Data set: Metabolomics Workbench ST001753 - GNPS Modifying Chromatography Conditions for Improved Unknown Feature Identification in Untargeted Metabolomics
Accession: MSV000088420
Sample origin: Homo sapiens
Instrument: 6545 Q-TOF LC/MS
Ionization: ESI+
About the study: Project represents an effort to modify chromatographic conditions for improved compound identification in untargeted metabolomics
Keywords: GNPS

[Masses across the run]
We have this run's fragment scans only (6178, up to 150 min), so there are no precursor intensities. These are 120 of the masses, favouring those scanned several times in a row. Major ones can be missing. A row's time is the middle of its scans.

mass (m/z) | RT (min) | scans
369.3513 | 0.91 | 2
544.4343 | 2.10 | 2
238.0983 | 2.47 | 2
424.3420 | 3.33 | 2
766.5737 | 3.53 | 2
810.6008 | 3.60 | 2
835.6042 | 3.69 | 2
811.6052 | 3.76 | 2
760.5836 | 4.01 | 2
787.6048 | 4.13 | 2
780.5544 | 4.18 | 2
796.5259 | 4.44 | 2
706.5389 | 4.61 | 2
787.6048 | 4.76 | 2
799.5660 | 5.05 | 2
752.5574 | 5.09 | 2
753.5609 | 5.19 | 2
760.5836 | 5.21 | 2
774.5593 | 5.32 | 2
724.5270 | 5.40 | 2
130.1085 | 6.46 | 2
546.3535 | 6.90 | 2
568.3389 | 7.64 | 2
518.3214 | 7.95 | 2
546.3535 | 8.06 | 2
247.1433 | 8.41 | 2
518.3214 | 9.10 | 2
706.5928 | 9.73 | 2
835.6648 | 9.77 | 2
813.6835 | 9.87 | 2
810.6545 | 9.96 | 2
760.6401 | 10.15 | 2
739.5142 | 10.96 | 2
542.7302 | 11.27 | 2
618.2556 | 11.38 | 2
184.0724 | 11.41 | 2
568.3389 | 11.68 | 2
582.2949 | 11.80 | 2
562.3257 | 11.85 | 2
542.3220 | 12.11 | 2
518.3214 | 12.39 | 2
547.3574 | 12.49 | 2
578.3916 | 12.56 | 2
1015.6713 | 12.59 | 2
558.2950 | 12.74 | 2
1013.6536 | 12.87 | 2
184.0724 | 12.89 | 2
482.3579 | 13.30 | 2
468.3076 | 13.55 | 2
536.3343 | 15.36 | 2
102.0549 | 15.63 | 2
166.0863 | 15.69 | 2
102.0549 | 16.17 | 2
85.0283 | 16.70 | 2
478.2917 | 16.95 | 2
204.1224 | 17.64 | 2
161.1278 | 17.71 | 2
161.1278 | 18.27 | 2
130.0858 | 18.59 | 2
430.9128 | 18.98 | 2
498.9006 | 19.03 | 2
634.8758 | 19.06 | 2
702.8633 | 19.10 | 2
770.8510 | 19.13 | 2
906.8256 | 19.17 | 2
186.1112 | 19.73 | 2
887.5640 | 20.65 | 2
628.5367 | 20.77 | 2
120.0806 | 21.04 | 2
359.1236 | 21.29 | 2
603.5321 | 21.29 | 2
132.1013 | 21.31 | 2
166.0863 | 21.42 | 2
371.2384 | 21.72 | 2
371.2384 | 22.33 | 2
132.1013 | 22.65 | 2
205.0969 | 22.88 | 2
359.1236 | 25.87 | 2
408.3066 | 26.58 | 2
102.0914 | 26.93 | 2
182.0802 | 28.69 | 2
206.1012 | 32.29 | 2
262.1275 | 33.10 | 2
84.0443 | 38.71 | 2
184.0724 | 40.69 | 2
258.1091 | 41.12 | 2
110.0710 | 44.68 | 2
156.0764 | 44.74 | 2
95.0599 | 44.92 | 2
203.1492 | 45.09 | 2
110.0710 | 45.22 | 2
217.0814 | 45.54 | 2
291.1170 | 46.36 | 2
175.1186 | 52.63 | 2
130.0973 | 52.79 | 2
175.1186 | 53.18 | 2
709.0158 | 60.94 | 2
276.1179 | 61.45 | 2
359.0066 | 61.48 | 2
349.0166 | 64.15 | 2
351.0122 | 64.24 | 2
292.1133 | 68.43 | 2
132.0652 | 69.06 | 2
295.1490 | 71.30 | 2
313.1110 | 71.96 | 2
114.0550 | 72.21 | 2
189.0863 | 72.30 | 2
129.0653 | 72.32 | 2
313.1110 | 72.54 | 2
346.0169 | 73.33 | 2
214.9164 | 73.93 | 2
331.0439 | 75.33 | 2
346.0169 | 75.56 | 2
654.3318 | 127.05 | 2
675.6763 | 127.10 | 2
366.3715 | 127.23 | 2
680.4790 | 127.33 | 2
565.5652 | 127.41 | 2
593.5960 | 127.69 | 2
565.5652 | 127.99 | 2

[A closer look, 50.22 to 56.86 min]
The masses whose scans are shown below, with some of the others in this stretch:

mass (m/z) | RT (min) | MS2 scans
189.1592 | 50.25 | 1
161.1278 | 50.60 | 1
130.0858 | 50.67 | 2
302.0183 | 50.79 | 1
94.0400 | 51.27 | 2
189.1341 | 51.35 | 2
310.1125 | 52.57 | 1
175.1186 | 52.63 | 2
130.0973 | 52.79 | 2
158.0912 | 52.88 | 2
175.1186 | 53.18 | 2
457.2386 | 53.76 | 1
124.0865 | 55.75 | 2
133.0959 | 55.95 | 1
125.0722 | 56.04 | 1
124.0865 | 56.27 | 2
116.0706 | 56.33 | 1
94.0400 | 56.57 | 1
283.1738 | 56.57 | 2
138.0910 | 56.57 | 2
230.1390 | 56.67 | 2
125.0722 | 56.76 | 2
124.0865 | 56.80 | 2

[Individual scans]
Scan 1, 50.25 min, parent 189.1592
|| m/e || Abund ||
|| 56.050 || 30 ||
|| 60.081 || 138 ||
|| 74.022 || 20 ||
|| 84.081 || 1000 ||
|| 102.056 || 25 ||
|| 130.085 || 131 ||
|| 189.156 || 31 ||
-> [M+H]+, C9H20N2O2, C[N+](C)(C)CCCCC(N)C(=O)[O-], Nepsilon,nepsilon,nepsilon-trimethyllysine [level 2].
Fragment ions:
56.050 C3H6N+
60.081 C3H10N+ protonated trimethylamine
84.081 C5H10N+
130.085 C6H12NO2+ (loss of C3H9N)

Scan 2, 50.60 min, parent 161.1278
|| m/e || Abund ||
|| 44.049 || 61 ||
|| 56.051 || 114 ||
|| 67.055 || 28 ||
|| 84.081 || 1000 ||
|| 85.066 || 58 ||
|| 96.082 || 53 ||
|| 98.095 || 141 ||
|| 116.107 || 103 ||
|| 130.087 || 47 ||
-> Neutral formula C7H16N2O2 ([M+H]+); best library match N-Methyllysine, SMILES CNCCCCC(N)C(=O)O. Stereochemistry is not determined.
Fragment ions:
67.055 C5H7+
84.081 C5H10N+ (loss of C2H7NO2)
98.095 C6H12N+ (loss of CH5NO2)
116.107 C6H14NO+ (loss of CH3NO)
130.087 C6H12NO2+ (loss of CH5N)

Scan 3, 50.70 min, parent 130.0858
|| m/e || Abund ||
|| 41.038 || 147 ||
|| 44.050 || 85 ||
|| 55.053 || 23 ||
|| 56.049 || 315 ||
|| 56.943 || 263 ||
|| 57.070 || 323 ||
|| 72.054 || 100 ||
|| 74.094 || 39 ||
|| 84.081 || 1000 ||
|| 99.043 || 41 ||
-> C6H12NO2+; most likely C6H11NO2 as [M+H]+. No structure assigned. Class: Carboxylic acids and derivatives.
Fragment ions:
41.038 C3H5+ (loss of C3H7NO2)
44.050 C2H6N+ (loss of C4H6O2)
56.049 C3H6N+ (loss of C3H6O2)
57.070 C4H9+ (loss of C2H3NO2)
84.081 C5H10N+ (loss of CH2O2)

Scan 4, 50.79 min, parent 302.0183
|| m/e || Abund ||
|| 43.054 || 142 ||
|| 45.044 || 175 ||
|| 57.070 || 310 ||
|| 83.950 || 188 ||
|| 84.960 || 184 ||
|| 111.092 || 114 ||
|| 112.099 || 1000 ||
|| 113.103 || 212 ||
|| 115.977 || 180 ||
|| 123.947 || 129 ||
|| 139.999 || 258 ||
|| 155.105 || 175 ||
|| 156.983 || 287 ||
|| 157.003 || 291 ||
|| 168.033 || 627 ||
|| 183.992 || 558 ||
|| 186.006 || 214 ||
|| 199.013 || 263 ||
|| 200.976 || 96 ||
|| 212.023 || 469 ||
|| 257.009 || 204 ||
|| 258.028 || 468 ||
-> Neutral losses: CO2 to 258.028. By mass alone: 57.070 C4H9+, 43.054 C3H7+.

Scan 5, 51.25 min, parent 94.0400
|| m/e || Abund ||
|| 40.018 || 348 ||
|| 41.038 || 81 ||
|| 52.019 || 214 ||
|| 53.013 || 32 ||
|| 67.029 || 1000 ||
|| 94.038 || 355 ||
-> C4H4N3+; most likely C4H3N3 as [M+H]+. No structure assigned.
Fragment ions:
40.018 C2H2N+ (loss of C2H2N2)
52.019 C3H2N+ (loss of CH2N2)
67.029 C3H3N2+ (loss of HCN)

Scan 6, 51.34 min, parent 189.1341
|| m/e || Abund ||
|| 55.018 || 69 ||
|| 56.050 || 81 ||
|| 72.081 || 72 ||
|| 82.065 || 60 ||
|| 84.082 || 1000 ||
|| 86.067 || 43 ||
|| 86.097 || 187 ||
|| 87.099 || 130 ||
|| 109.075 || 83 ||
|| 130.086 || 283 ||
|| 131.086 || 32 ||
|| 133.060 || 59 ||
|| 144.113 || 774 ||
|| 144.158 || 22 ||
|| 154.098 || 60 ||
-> Tentative: Homoarginine (C7H16N4O2, [M+H]+), NC(N)=NCCCCC(N)C(=O)O, or a close isomer.
Fragment ions:
56.050 C3H6N+
82.065 C5H8N+
84.082 C5H10N+
86.097 C5H12N+
109.075 C6H9N2+
130.086 C6H12NO2+ (loss of CH5N3)
144.113 C6H14N3O+ (loss of CH3NO)

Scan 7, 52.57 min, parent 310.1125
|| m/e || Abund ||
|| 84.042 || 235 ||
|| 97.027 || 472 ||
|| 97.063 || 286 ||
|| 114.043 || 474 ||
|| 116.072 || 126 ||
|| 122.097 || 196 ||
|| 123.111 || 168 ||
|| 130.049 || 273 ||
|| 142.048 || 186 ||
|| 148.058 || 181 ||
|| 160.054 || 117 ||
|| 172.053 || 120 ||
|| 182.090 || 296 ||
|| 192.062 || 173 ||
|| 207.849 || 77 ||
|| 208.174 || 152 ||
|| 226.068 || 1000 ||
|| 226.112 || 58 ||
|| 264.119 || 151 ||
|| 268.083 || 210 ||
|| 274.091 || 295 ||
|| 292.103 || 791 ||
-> C11H20NO9+; most likely C11H19NO9 as [M+H]+. No structure assigned.
Fragment ions:
97.027 C5H5O2+
122.097 C8H12N+
130.049 C5H8NO3+
274.091 C11H16NO7+ (loss of 2 H2O)
292.103 C11H18NO8+ (loss of H2O)
Candidates for C11H19NO9 [M+H]+, with the chance of each:
Aceneuramic acid, CC(=O)NC(C(O)CC(=O)C(=O)O)C(O)C(O)C(O)CO, p=10%
N-acetylneuraminate, CC(=O)NC1C(O)CC(O)(C(=O)O)OC1C(O)C(O)CO, p=6%
CC(=O)NC(C(O)C(O)CO)C1OC(O)(C(=O)O)CC1O, p=6%
none of these, p=78%

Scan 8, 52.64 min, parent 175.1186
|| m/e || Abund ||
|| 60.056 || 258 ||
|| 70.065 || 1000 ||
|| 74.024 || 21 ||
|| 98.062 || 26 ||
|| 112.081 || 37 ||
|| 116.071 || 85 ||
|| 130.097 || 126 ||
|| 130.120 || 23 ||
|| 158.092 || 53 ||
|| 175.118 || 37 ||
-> [M+H]+, C6H14N4O2, N=C(N)NCCCC(N)C(=O)O, Arginine [level 2].
Fragment ions:
70.065 C4H8N+
116.071 C5H10NO2+ from *CCCC(N)C(=O)O
130.097 C5H12N3O+ (loss of CH3NO)
158.092 C6H12N3O2+ (loss of NH3)
175.118 C6H15N4O2+ (precursor)

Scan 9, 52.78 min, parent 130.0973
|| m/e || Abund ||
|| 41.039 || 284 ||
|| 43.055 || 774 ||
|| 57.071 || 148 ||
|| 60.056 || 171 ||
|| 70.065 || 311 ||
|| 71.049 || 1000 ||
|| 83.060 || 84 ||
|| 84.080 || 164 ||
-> C5H12N3O+; most likely C5H11N3O as [M+H]+. No structure assigned.
Fragment ions:
41.039 C3H5+ (loss of C2H7N3O)
43.055 C3H7+ (loss of C2H5N3O)
70.065 C4H8N+ (loss of CH4N2O)
71.049 C4H7O+ (loss of CH5N3)
83.060 C4H7N2+ (loss of CH5NO)
Candidates, with the chance of each:
4-guanidinobutanal, N=C(N)NCCCC=O as [M+H]+, p=20%
1-(diaminomethylidene)pyrrolidin-1-ium-2-ol, NC(N)=[N+]1CCCC1O as [M+H]+, p=11%
none of these, p=69%

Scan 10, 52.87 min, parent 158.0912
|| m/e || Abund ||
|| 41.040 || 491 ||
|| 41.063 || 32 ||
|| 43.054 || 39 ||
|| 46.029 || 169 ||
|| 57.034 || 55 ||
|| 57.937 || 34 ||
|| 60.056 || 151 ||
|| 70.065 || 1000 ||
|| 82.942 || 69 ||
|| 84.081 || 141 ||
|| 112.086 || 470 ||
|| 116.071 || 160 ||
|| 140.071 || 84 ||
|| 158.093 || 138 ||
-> Tentative composition C6H12N3O2+. This scan alone may not settle the call.
Fragment ions:
46.029 CH4NO+
57.034 C3H5O+
70.065 C4H8N+ (loss of C2H4N2O2)
84.081 C5H10N+ (loss of CH2N2O2)
116.071 C5H10NO2+ (loss of CH2N2)
158.093 C6H12N3O2+ (precursor)

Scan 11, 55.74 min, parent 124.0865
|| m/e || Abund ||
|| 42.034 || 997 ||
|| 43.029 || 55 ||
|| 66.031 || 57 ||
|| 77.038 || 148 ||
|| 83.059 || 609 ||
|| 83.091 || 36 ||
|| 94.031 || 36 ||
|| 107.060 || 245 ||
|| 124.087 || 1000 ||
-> The ion is C6H10N3+.
Fragment ions:
42.034 C2H4N+ (loss of C4H6N2)
107.060 C6H7N2+ (loss of NH3)
124.087 C6H10N3+ (precursor)

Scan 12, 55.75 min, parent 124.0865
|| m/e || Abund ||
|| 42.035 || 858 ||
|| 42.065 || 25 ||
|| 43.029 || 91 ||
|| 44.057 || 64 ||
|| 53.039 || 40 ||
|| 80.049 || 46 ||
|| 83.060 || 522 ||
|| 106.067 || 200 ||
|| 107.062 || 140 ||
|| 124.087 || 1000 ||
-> The ion is C6H10N3+.
Fragment ions:
42.035 C2H4N+ (loss of C4H6N2)
53.039 C4H5+ (loss of C2H5N3)
80.049 C5H6N+ (loss of CH4N2)
83.060 C4H7N2+ (loss of C2H3N)
124.087 C6H10N3+ (precursor)

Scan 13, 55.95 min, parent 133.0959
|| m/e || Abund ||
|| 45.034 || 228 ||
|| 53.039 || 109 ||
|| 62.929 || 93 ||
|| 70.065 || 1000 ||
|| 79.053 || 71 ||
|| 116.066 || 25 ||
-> C5H13N2O2+; most likely C5H12N2O2 as [M+H]+. No structure assigned. Class: Carboxylic acids and derivatives.
Fragment ions:
45.034 C2H5O+ (loss of C3H8N2O)
53.039 C4H5+
70.065 C4H8N+ (loss of CH5NO2)
Candidates for C5H12N2O2 [M+H]+, with the chance of each:
Ornithine, NCCCC(N)C(=O)O, p=43%
2-(1-aminoethylamino)propanoic acid, CC(N)NC(C)C(=O)O, p=12%
2-(2-aminoethylamino)propanoic acid, CC(NCCN)C(=O)O, p=3%
none of these, p=42%

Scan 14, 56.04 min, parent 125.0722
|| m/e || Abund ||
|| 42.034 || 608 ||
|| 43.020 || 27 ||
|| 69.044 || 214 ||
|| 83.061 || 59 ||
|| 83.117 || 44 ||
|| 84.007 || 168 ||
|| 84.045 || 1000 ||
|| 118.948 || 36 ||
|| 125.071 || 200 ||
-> The ion is C6H9N2O+.
Fragment ions:
42.034 C2H4N+ (loss of C4H5NO)
69.044 C3H5N2+ (loss of C3H4O)
84.045 C4H6NO+ (loss of C2H3N)
125.071 C6H9N2O+ (precursor)

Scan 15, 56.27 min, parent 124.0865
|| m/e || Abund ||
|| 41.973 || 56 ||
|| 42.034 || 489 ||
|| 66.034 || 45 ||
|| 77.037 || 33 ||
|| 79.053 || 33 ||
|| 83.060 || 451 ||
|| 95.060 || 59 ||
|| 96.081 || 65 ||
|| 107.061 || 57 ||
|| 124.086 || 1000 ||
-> The ion is C6H10N3+.
Fragment ions:
42.034 C2H4N+ (loss of C4H6N2)
66.034 C4H4N+ (loss of C2H6N2)
83.060 C4H7N2+ (loss of C2H3N)
95.060 C5H7N2+ (loss of CH3N)
124.086 C6H10N3+ (precursor)

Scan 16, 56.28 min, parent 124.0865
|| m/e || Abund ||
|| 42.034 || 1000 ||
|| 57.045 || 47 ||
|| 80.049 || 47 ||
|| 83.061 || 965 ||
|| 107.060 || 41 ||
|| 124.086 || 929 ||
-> The ion is C6H10N3+.
Fragment ions:
42.034 C2H4N+ (loss of C4H6N2)
57.045 C2H5N2+ (loss of C4H5N)
80.049 C5H6N+ (loss of CH4N2)
83.061 C4H7N2+ (loss of C2H3N)
107.060 C6H7N2+ (loss of NH3)
124.086 C6H10N3+ (precursor)

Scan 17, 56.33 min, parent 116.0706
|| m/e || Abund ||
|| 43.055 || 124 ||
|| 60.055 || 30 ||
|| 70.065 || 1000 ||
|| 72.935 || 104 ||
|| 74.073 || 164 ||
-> C5H10NO2+; most likely C5H9NO2 as [M+H]+. No structure assigned.
Fragment ions:
43.055 C3H7+ (loss of C2H3NO2)
70.065 C4H8N+ (loss of CH2O2)
Candidates for C5H9NO2 [M+H]+, with the chance of each:
Proline, O=C(O)C1CCCN1, p=41%
none of these, p=59%

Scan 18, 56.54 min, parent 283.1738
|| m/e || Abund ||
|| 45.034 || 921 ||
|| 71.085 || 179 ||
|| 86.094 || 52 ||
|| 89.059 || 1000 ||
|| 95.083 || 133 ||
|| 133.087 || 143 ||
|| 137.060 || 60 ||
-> C12H26O7, seen as [M+H]+; assigned to Hexaethylene glycol, OCCOCCOCCOCCOCCOCCO.
Fragment ions:
45.034 C2H5O+
71.085 C5H11+
89.059 C4H9O2+ from *CCOCCO
137.060 C8H9O2+
Candidates for C12H26O7 [M+H]+, with the chance of each:
Hexaethylene glycol, OCCOCCOCCOCCOCCOCCO, p=93%
none of these, p=7%

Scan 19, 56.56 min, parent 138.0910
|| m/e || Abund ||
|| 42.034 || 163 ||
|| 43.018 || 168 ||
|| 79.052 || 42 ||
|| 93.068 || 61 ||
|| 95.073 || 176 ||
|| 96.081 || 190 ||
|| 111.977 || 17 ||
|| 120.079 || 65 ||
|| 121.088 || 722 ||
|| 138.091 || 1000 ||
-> C8H12NO+; most likely C8H11NO as [M+H]+. No structure assigned.
Fragment ions:
42.034 C2H4N+ (loss of C6H8O)
43.018 C2H3O+ (loss of C6H9N)
96.081 C6H10N+ (loss of C2H2O)
121.088 C8H11N+•
138.091 C8H12NO+ (precursor)
Candidates, with the chance of each:
2,4,6-Trimethylpyridine 1-oxide, Cc1cc(C)[n+]([O-])c(C)c1 as [M+H]+, p=25%
1-hydroxy-2,4,5-trimethylpyridin-1-ium, Cc1cc(C)[n+](O)cc1C as [M]+, p=13%
1-hydroxy-2,3,6-trimethylpyridin-1-ium, Cc1ccc(C)[n+](O)c1C as [M]+, p=9%
1-hydroxy-2,3,4-trimethylpyridin-1-ium, Cc1cc[n+](O)c(C)c1C as [M]+, p=7%
2,3,5-trimethyl-1-oxidopyridin-1-ium, Cc1cc(C)c(C)[n+]([O-])c1 as [M+H]+, p=4%
none of these, p=42%

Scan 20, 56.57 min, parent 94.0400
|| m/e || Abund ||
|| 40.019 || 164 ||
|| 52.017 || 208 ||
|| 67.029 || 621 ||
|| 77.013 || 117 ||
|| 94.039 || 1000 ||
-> C4H4N3+; most likely C4H3N3 as [M+H]+. No structure assigned.
Fragment ions:
40.019 C2H2N+ (loss of C2H2N2)
52.017 C3H2N+ (loss of CH2N2)
67.029 C3H3N2+ (loss of HCN)
77.013 C4HN2+ (loss of NH3)
94.039 C4H4N3+ (precursor)

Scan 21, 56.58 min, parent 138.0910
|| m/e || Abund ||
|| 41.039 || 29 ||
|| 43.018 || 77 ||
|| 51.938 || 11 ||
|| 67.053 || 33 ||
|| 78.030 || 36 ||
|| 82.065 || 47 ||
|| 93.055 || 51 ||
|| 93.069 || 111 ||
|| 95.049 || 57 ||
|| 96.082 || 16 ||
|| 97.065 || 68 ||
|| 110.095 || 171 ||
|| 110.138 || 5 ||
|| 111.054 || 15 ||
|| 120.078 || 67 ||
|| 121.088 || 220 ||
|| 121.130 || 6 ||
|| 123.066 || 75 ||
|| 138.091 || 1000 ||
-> The ion is C8H12NO+.
Fragment ions:
41.039 C3H5+ (loss of C5H7NO)
43.018 C2H3O+ (loss of C6H9N)
82.065 C5H8N+ (loss of C3H4O)
93.069 C7H9+ (loss of CH3NO)
95.049 C6H7O+ (loss of C2H5N)
97.065 C6H9O+ (loss of C2H3N)
121.088 C8H11N+•
138.091 C8H12NO+ (precursor)

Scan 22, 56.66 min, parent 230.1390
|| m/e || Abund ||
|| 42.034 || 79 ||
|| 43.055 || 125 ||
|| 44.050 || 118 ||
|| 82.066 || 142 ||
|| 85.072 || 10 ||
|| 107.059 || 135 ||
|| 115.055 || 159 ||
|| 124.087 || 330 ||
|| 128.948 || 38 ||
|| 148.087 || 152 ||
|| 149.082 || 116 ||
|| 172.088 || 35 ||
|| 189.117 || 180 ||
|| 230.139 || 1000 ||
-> The ion is C12H16N5+.
Fragment ions:
42.034 C2H4N+
44.050 C2H6N+
82.066 C5H8N+
107.059 C6H7N2+
124.087 C6H10N3+
148.087 C8H10N3+ (loss of C4H6N2)
149.082 C7H9N4+ (loss of C5H7N)
230.139 C12H16N5+ (precursor)

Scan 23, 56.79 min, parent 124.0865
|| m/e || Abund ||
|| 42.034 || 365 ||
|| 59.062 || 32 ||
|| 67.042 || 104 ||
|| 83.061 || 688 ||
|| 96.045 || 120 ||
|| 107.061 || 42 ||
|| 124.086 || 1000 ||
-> The ion is C6H10N3+.
Fragment ions:
42.034 C2H4N+ (loss of C4H6N2)
83.061 C4H7N2+ (loss of C2H3N)
107.061 C6H7N2+ (loss of NH3)
124.086 C6H10N3+ (precursor)

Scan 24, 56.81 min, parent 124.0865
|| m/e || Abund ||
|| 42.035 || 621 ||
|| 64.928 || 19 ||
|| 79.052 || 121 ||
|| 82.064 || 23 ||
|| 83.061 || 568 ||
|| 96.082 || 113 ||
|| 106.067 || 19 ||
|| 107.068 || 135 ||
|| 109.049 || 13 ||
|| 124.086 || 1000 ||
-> The ion is C6H10N3+.
Fragment ions:
42.035 C2H4N+ (loss of C4H6N2)
83.061 C4H7N2+ (loss of C2H3N)
124.086 C6H10N3+ (precursor)

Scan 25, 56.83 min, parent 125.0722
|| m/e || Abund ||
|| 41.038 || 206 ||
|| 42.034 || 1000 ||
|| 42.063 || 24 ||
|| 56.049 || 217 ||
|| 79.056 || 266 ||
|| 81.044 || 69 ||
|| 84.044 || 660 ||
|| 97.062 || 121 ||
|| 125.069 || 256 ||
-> The ion is C6H9N2O+.
Fragment ions:
41.038 C3H5+ (loss of C3H4N2O)
42.034 C2H4N+ (loss of C4H5NO)
56.049 C3H6N+ (loss of C3H3NO)
81.044 C4H5N2+ (loss of C2H4O)
84.044 C4H6NO+ (loss of C2H3N)

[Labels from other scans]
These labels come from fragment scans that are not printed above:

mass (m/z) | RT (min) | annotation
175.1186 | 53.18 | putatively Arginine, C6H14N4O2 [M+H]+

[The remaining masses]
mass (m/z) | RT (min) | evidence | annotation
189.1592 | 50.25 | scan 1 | putatively Nepsilon,nepsilon,nepsilon-trimethyllysine, C9H20N2O2 [M+H]+
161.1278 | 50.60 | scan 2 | putatively N-Methyllysine, C7H16N2O2 [M+H]+
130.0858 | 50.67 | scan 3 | probably C6H11NO2 [M+H]+
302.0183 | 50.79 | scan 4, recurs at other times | unlabelled (perhaps background, or a peak's tail)
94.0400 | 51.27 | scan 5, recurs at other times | probably C4H3N3 [M+H]+ (perhaps background, or a peak's tail)
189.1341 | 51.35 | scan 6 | tentatively Homoarginine or an isomer, C7H16N4O2 [M+H]+
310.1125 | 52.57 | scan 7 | probably C11H19NO9 [M+H]+
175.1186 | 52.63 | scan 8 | putatively Arginine, C6H14N4O2 [M+H]+
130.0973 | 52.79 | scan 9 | probably C5H11N3O [M+H]+
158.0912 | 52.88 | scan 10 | tentatively C6H12N3O2+
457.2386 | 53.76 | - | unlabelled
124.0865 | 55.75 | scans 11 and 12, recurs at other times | C6H10N3+ (perhaps background, or a peak's tail)
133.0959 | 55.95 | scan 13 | probably C5H12N2O2 [M+H]+
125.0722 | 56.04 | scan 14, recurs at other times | C6H9N2O+ (perhaps background, or a peak's tail)
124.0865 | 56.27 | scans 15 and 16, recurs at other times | C6H10N3+ (perhaps background, or a peak's tail)
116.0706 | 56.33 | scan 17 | probably C5H9NO2 [M+H]+
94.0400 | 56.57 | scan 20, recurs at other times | probably C4H3N3 [M+H]+ (perhaps background, or a peak's tail)
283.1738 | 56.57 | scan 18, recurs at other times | Hexaethylene glycol, C12H26O7 [M+H]+, usually a lab contaminant (perhaps background, or a peak's tail)
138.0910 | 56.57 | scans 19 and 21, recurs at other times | probably C8H11NO [M+H]+ (perhaps background, or a peak's tail)
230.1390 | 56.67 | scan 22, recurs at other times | C12H16N5+ (perhaps background, or a peak's tail)
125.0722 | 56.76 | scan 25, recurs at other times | C6H9N2O+ (perhaps background, or a peak's tail)
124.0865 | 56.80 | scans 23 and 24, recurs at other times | C6H10N3+ (perhaps background, or a peak's tail)